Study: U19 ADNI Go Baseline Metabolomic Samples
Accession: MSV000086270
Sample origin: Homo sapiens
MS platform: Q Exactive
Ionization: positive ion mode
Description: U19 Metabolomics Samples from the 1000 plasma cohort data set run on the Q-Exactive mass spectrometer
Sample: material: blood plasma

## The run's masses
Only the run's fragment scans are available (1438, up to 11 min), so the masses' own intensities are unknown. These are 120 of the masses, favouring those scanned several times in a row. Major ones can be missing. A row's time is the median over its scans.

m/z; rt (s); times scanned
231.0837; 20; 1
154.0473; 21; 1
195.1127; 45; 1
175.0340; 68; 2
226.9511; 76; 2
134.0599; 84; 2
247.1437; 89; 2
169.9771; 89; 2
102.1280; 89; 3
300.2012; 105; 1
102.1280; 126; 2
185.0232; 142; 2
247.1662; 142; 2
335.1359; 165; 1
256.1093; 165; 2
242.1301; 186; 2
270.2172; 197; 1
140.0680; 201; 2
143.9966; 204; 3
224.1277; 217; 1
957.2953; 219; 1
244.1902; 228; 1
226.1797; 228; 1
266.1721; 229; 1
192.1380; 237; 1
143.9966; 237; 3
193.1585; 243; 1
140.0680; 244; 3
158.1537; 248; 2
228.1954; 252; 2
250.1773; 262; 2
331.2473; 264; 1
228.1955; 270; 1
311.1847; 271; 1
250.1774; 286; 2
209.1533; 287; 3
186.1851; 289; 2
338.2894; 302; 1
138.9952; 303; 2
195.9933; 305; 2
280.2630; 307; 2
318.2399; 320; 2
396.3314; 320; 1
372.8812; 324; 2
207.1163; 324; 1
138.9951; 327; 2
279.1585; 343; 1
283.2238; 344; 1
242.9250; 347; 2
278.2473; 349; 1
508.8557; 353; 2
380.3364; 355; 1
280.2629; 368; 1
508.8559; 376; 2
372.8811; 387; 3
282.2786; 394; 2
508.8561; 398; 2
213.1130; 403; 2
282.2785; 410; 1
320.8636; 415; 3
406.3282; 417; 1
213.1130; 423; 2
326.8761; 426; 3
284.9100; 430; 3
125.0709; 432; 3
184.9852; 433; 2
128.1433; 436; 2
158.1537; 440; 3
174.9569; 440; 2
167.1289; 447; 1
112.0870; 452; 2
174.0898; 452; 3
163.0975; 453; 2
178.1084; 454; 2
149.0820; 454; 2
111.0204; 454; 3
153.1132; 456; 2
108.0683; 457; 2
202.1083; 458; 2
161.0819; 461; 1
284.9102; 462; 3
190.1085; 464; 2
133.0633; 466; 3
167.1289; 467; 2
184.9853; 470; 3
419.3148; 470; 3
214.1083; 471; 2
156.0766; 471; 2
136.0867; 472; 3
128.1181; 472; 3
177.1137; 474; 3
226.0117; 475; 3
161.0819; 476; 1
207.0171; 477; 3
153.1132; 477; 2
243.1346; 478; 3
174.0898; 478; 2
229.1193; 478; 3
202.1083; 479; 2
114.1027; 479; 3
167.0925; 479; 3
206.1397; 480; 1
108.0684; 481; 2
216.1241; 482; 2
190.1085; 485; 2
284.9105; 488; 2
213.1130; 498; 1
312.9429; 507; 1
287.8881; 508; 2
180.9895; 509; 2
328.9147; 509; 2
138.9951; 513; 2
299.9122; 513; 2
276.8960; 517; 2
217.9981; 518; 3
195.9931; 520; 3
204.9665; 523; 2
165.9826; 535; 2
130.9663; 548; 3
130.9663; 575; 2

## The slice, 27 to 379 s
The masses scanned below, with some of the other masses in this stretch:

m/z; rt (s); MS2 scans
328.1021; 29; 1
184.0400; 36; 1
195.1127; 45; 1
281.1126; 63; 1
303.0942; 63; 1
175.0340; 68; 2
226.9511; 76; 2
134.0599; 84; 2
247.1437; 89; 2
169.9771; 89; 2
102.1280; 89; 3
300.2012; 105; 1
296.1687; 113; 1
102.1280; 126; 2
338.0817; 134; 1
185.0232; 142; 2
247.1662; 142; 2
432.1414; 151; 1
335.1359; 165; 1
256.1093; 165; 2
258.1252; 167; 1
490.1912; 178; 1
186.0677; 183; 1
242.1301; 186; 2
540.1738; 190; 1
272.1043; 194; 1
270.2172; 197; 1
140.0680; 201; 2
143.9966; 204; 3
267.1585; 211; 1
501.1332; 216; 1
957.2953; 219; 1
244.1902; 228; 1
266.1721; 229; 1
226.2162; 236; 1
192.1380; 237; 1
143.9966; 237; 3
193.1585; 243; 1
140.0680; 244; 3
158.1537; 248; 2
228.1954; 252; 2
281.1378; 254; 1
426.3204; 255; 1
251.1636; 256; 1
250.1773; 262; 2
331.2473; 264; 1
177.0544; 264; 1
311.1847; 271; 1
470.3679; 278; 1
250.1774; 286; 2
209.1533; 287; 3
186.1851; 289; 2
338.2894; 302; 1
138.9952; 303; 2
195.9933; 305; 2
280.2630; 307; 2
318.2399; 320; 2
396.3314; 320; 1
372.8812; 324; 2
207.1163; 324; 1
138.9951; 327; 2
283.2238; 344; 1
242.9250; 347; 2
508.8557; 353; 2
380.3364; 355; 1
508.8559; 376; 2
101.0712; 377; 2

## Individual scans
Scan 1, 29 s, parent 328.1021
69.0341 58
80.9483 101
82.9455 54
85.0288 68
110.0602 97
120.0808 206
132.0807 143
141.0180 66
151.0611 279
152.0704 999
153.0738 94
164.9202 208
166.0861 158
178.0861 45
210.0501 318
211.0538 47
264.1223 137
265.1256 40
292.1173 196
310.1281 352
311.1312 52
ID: Likely Acetaminophen glucuronide, CC(=O)Nc1ccc(OC2OC(C(=O)O)C(O)C(O)C2O)cc1 or a close isomer (C14H17NO8, [M+H]+). Class: Organooxygen compounds.
Possible structures for C14H17NO8 [M+H]+ (probability):
  Acetaminophen glucuronide, CC(=O)Nc1ccc(OC2OC(C(=O)O)C(O)C(O)C2O)cc1, p=44%
  CC(=O)Nc1ccc(OC(=O)C2OC(O)C(O)C(O)C2O)cc1, p=5%
  other, p=51%
Annotated peaks:
  69.0341 = C4H5O+
  85.0288 = C4H5O2+
  110.0602 = C6H8NO+
  120.0808 = C8H10N+
  132.0807 = C9H10N+
  141.0180 = C6H5O4+
  151.0611 = C5H11O5+
  152.0704 = C8H10NO2+
  166.0861 = C9H12NO2+
  178.0861 = C10H12NO2+

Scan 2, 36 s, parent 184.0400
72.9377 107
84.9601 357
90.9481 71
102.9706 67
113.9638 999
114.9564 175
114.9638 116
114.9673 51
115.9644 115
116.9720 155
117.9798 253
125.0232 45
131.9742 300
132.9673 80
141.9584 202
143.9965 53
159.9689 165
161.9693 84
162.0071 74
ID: Reads as inorganic or metal-containing ion.

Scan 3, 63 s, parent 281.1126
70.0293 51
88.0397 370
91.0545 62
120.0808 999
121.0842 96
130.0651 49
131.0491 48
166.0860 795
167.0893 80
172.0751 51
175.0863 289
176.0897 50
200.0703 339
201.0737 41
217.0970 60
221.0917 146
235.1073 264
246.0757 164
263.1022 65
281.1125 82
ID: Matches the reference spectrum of Asp-Phe. Formula C13H16N2O5, ion [M+H]+, structure NC(CC(=O)O)C(O)=NC(Cc1ccccc1)C(=O)O. Compound class: Carboxylic acids and derivatives.
Annotated peaks:
  70.0293 = C3H4NO+
  88.0397 = C3H6NO2+
  91.0545 = C7H7+ benzyl/tropylium
  120.0808 = C8H10N+ phenylalanine immonium
  130.0651 = C9H8N+
  131.0491 = C9H7O+
  166.0860 = C9H12NO2+
  172.0751 = C11H10NO+
  175.0863 = C10H11N2O+
  200.0703 = C12H10NO2+
  217.0970 = C12H13N2O2+ loss of CH2O2 + H2O
  221.0917 = C11H13N2O3+ loss of C2H4O2
  235.1073 = C12H15N2O3+ loss of CH2O2
  246.0757 = C13H12NO4+ loss of H2O + NH3
  263.1022 = C13H15N2O4+ loss of H2O
  281.1125 = precursor

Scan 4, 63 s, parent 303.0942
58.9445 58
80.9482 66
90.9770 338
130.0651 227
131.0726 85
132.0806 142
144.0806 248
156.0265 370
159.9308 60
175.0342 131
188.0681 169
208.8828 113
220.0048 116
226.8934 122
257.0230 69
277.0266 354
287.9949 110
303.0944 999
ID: Elutes with scan 3, and together they fit one molecule, C13H16N2O5, as [M+H]+ there and [M+Na]+ here. The ion is then C13H16N2NaO5+.

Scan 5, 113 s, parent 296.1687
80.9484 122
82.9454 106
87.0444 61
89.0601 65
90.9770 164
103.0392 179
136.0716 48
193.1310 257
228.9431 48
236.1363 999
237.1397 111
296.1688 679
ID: By mass alone: 103.0392 C4H7O3+, 89.0601 C4H9O2+, 87.0444 C4H7O2+.

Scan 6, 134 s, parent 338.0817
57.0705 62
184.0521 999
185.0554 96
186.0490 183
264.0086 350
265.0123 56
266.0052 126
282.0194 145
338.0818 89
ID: C13H21ClNO5S+; most likely C13H20ClNO5S as [M+H]+. No structure assigned. Class: Organic sulfuric acids and derivatives.
Annotated peaks:
  57.0705 = C4H9+
  184.0521 = C9H11ClNO+
  186.0490 = C12H10S+•
  264.0086 = C9H11ClNO4S+ loss of C4H10O
  282.0194 = C9H13ClNO5S+ loss of C4H8
  338.0818 = precursor

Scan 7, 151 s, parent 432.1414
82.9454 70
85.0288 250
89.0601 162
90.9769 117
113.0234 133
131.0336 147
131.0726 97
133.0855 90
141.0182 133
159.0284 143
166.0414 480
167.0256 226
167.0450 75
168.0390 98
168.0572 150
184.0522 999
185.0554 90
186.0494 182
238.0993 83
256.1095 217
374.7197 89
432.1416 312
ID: Mass differences fit C6H8O6 to 256.1095. By mass alone: 141.0182 C6H5O4+, 133.0855 C6H13O3+, 131.0336 C5H7O4+, 113.0234 C5H5O3+, 89.0601 C4H9O2+, 85.0288 C4H5O2+.

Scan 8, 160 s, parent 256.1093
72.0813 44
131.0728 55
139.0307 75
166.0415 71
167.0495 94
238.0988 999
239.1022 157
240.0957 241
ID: Formula C13H18ClNO2, ion [M+H]+. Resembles Radafaxine (CC1NC(C)(C)COC1(O)c1cccc(Cl)c1) but not peak for peak; possibly an isomer. Ambiguous: hydroxybupropion (CC(NC(C)(C)CO)C(=O)c1cccc(Cl)c1) fits too. Belongs to Organoheterocyclic compounds > Oxazinanes.
Annotated peaks:
  72.0813 = C4H10N+
  139.0307 = C8H8Cl+
  166.0415 = C9H9ClN+ loss of C4H10O2
  238.0988 = C13H17ClNO+ loss of H2O

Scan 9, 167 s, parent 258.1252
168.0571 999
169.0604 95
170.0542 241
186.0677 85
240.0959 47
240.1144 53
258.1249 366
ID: C13H21ClNO2+; most likely C13H20ClNO2 as [M+H]+. No structure assigned. Class: Benzene and substituted derivatives.
Possible structures for C13H20ClNO2 [M+H]+ (probability):
  CC(NC(C)(C)CO)C(O)c1ccc(Cl)cc1, p=25%
  CC(NC(C)(C)CO)C(O)c1cccc(Cl)c1, p=14%
  other, p=61%
Annotated peaks:
  168.0571 = C9H11ClN+ loss of C4H10O2
  186.0677 = C9H13ClNO+ loss of C4H8O
  240.1144 = C13H19ClNO+ loss of H2O
  258.1249 = precursor

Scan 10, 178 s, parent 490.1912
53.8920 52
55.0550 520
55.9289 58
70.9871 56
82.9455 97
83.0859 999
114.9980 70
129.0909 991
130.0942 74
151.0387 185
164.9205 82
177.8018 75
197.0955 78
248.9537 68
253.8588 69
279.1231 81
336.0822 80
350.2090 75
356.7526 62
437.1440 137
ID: Tentative composition C21H32NO12+. Another ion of the same compound would help confirm this.
Annotated peaks:
  55.0550 = C4H7+
  83.0859 = C6H11+
  129.0909 = C7H13O2+
  151.0387 = C8H7O3+
  197.0955 = C14H13O+
  279.1231 = C15H19O5+
  437.1440 = C21H25O10+ loss of 2 H2O + NH3

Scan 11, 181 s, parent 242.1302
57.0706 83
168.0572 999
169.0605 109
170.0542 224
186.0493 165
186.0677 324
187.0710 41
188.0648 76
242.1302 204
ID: [M+H]+ of C13H20ClNO: threo-Dihydrobupropion, CC(NC(C)(C)C)C(O)c1cccc(Cl)c1. Class: Benzene and substituted derivatives.
Possible structures for C13H20ClNO [M+H]+ (probability):
  threo-Dihydrobupropion, CC(NC(C)(C)C)C(O)c1cccc(Cl)c1, p=95%
  other, p=5%
Annotated peaks:
  57.0706 = C4H9+
  168.0572 = C9H11ClN+ loss of C4H10O
  186.0677 = C9H13ClNO+ loss of C4H8
  242.1302 = precursor

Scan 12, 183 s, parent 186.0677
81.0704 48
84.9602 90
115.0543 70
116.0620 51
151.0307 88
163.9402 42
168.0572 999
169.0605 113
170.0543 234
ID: The ion is C9H13ClNO+. Class: Benzene and substituted derivatives. May be an in-source fragment.
Annotated peaks:
  81.0704 = C6H9+
  151.0307 = C9H8Cl+ loss of H2O + NH3
  168.0572 = C9H11ClN+ loss of H2O

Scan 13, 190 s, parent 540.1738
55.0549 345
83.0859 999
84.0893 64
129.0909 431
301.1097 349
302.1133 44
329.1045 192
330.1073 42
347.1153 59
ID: By mass alone: 129.0909 C7H13O2+, 83.0859 C6H11+.

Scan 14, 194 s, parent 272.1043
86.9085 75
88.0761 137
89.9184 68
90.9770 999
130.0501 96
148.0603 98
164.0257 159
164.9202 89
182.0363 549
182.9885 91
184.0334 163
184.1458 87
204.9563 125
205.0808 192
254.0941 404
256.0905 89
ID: Mass differences fit H2O to 254.0941. By mass alone: 130.0501 C5H8NO3+, 88.0761 C4H10NO+.

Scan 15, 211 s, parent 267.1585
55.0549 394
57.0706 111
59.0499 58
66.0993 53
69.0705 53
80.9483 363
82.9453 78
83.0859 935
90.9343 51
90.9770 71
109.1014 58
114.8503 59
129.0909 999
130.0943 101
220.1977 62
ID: C15H23O4+; most likely C15H22O4 as [M+H]+. No structure assigned. Class: Phenol ethers.
Possible structures for C15H22O4 [M+H]+ (probability):
  Cc1cc(OCCCC(C)(C)C(=O)O)c(C)cc1O, p=27%
  other, p=73%
Annotated peaks:
  55.0549 = C4H7+
  57.0706 = C4H9+
  59.0499 = C3H7O+
  69.0705 = C5H9+
  83.0859 = C6H11+
  109.1014 = C8H13+
  129.0909 = C7H13O2+

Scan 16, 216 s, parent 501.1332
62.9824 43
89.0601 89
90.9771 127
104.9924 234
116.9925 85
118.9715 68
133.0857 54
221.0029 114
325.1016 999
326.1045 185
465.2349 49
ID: Mass differences fit C6H8O6 to 325.1016. By mass alone: 133.0857 C6H13O3+, 89.0601 C4H9O2+.

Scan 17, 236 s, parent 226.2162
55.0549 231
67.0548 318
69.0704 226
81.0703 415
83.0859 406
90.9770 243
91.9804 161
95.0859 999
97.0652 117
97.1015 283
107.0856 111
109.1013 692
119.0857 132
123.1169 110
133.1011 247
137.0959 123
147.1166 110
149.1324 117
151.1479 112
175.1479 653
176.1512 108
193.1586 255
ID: The ion is C14H28NO+.
Annotated peaks:
  55.0549 = C4H7+
  67.0548 = C5H7+
  69.0704 = C5H9+
  81.0703 = C6H9+
  83.0859 = C6H11+
  95.0859 = C7H11+
  97.0652 = C6H9O+
  97.1015 = C7H13+
  107.0856 = C8H11+
  109.1013 = C8H13+
  119.0857 = C9H11+
  123.1169 = C9H15+
  149.1324 = C11H17+
  151.1479 = C11H19+ loss of C3H9NO

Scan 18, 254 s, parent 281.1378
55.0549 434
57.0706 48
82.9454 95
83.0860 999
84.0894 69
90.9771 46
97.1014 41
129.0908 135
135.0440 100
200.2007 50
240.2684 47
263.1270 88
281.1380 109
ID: [M+H]+ of C15H20O5; a weak lead is 3-(4-carboxy-4-methylpentoxy)-4-methylbenzoic acid, Cc1ccc(C(=O)O)cc1OCCCC(C)(C)C(=O)O or something close to it. Class: Benzene and substituted derivatives.
Possible structures for C15H20O5 [M+H]+ (probability):
  3-(4-carboxy-4-methylpentoxy)-4-methylbenzoic acid, Cc1ccc(C(=O)O)cc1OCCCC(C)(C)C(=O)O, p=39%
  other, p=61%
Annotated peaks:
  55.0549 = C4H7+
  57.0706 = C4H9+
  83.0860 = C6H11+
  97.1014 = C7H13+
  129.0908 = C7H13O2+
  135.0440 = C8H7O2+
  263.1270 = C15H19O4+ loss of H2O
  281.1380 = precursor

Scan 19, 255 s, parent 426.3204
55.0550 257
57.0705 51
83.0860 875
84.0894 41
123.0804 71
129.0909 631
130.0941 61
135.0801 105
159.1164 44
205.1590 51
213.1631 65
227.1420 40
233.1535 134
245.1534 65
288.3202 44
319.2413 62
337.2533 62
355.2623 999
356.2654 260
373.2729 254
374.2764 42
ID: C24H44NO5+; most likely C24H40O5 as [M+NH4]+. No structure assigned.
Possible structures for C24H40O5 [M+NH4]+ (probability):
  cholic acid, CC(CCC(=O)O)C1CCC2C3C(O)CC4CC(O)CCC4(C)C3CC(O)C12C, p=17%
  avicholic acid, CC(CCC(=O)O)C1C(O)CC2C3C(O)CC4CC(O)CCC4(C)C3CCC21C, p=4%
  CC(C(=O)OCCO)C1CCC2C3C(O)CC4CC(O)CCC4(C)C3CCC12C, p=4%
  other, p=75%
Annotated peaks:
  55.0550 = C4H7+
  57.0705 = C4H9+
  83.0860 = C6H11+
  123.0804 = C8H11O+
  129.0909 = C7H13O2+
  135.0801 = C9H11O+
  159.1164 = C12H15+
  205.1590 = C14H21O+
  213.1631 = C16H21+
  233.1535 = C15H21O2+
  337.2533 = C24H33O+
  355.2623 = C24H35O2+
  373.2729 = C24H37O3+ loss of 2 H2O + NH3

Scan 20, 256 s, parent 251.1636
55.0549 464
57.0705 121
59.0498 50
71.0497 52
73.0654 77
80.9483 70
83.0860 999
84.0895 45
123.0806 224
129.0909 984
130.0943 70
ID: C15H22O3, seen as [M+H]+. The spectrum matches Gemfibrozil, Cc1ccc(C)c(OCCCC(C)(C)C(=O)O)c1 (MSI level 2). (Benzenoids / Phenol ethers).
Annotated peaks:
  55.0549 = C4H7+
  57.0705 = C4H9+
  59.0498 = C3H7O+
  71.0497 = C4H7O+
  73.0654 = C4H9O+
  83.0860 = C6H11+
  123.0806 = C8H11O+
  129.0909 = C7H13O2+

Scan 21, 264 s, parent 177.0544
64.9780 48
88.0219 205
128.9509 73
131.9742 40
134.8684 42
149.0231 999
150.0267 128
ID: Tentatively Monoethyl phthalate, CCOC(=O)c1ccccc1C(=O)O (C10H10O4, [M+H-H2O]+).
Possible structures for C10H10O4 [M+H-H2O]+ (probability):
  Monoethyl phthalate, CCOC(=O)c1ccccc1C(=O)O, p=57%
  other, p=43%
Annotated peaks:
  149.0231 = C8H5O3+ loss of C2H4

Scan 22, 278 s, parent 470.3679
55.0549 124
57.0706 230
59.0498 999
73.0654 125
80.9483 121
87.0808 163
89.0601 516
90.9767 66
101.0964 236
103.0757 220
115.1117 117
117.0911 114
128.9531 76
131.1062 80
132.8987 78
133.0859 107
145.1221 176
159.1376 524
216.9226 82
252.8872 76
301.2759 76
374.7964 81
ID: C23H52NO8+; most likely C23H48O8 as [M+NH4]+. No structure assigned. Class: Organooxygen compounds.
Possible structures for C23H48O8 [M+NH4]+ (probability):
  CCCCOCCCOCCOCCOCCOCCOCCOCCOCCCC (in silico), p=8%
  CCCCCOCCOCCOCCOCCOCCOCCOCCOCCCC, p=4%
  other, p=88%
Annotated peaks:
  55.0549 = C4H7+
  57.0706 = C4H9+
  59.0498 = C3H7O+
  73.0654 = C4H9O+
  87.0808 = C5H11O+
  89.0601 = C4H9O2+
  101.0964 = C6H13O+
  103.0757 = C5H11O2+
  115.1117 = C7H15O+
  117.0911 = C6H13O2+
  131.1062 = C7H15O2+
  133.0859 = C6H13O3+
  145.1221 = C8H17O2+
  159.1376 = C9H19O2+

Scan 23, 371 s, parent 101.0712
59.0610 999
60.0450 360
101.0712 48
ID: The ion is C4H9N2O+. Class: Carboxylic acids and derivatives.
Annotated peaks:
  59.0610 = C2H7N2+ loss of C2H2O
  60.0450 = C2H6NO+ loss of C2H3N
  101.0712 = precursor

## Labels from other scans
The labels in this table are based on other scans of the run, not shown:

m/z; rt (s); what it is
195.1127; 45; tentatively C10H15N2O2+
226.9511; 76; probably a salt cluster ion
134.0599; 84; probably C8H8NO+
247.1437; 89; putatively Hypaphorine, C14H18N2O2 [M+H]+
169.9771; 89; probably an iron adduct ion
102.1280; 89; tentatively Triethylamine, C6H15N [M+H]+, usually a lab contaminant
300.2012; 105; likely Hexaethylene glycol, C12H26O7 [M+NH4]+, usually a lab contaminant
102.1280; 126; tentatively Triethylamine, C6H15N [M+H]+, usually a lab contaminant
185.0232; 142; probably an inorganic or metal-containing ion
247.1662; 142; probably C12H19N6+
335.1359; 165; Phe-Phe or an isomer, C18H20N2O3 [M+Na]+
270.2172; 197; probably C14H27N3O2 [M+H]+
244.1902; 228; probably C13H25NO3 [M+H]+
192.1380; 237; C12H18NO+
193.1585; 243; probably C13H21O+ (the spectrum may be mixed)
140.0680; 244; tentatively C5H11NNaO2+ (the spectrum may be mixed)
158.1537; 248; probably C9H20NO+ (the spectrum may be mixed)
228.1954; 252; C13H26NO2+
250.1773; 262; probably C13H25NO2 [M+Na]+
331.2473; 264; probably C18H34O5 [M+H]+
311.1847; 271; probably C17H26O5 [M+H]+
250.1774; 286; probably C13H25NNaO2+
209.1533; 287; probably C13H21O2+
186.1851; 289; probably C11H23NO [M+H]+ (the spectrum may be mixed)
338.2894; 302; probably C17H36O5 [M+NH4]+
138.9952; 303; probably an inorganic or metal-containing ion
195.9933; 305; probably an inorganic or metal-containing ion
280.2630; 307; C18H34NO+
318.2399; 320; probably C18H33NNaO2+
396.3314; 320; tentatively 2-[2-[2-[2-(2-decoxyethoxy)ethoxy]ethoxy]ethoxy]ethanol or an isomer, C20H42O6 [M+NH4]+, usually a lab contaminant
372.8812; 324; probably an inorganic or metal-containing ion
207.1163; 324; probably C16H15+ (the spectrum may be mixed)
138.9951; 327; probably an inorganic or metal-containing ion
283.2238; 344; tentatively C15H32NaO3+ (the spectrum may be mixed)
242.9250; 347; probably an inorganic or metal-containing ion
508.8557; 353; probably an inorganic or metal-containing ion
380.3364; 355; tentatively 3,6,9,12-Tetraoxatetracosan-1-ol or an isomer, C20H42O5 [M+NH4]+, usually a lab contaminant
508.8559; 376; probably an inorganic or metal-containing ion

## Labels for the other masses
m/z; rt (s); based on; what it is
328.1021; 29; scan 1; likely Acetaminophen glucuronide or an isomer, C14H17NO8 [M+H]+
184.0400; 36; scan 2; probably an inorganic or metal-containing ion
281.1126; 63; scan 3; putatively Asp-Phe, C13H16N2O5 [M+H]+
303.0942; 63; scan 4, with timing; probably [M+Na]+ of the molecule that gives 281.1126 (putatively Asp-Phe)
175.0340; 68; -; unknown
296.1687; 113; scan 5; unknown
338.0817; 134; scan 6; probably C13H20ClNO5S [M+H]+
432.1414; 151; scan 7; unknown
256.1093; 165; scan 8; tentatively Radafaxine or an isomer, C13H18ClNO2 [M+H]+
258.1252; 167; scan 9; probably C13H20ClNO2 [M+H]+
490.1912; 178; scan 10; tentatively C21H32NO12+
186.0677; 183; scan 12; C9H13ClNO+
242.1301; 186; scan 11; threo-Dihydrobupropion, C13H20ClNO [M+H]+
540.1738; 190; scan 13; unknown
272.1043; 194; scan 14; unknown
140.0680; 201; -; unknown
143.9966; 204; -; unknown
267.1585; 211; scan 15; probably C15H22O4 [M+H]+
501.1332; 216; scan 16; unknown
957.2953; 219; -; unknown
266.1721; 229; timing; probably [M+Na]+ of the molecule that gives 244.1902 (C13H25NO3)
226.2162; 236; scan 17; C14H28NO+
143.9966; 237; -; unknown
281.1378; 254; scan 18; tentatively 3-(4-carboxy-4-methylpentoxy)-4-methylbenzoic acid or an isomer, C15H20O5 [M+H]+
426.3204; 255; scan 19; probably C24H40O5 [M+NH4]+
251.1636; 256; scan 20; putatively Gemfibrozil, C15H22O3 [M+H]+
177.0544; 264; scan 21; tentatively Monoethyl phthalate, C10H10O4 [M+H-H2O]+, usually a lab contaminant
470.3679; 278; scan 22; probably C23H48O8 [M+NH4]+
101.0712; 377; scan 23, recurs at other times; C4H9N2O+ (perhaps background, or a peak's tail)

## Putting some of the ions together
- At 63 s, 2 masses probably come from one molecule, putatively Asp-Phe (C13H16N2O5): 281.1126 [M+H]+ and 303.0942 [M+Na]+.
- At 228 s, 2 masses probably come from one molecule, C13H25NO3: 244.1902 [M+H]+ and 266.1721 [M+Na]+.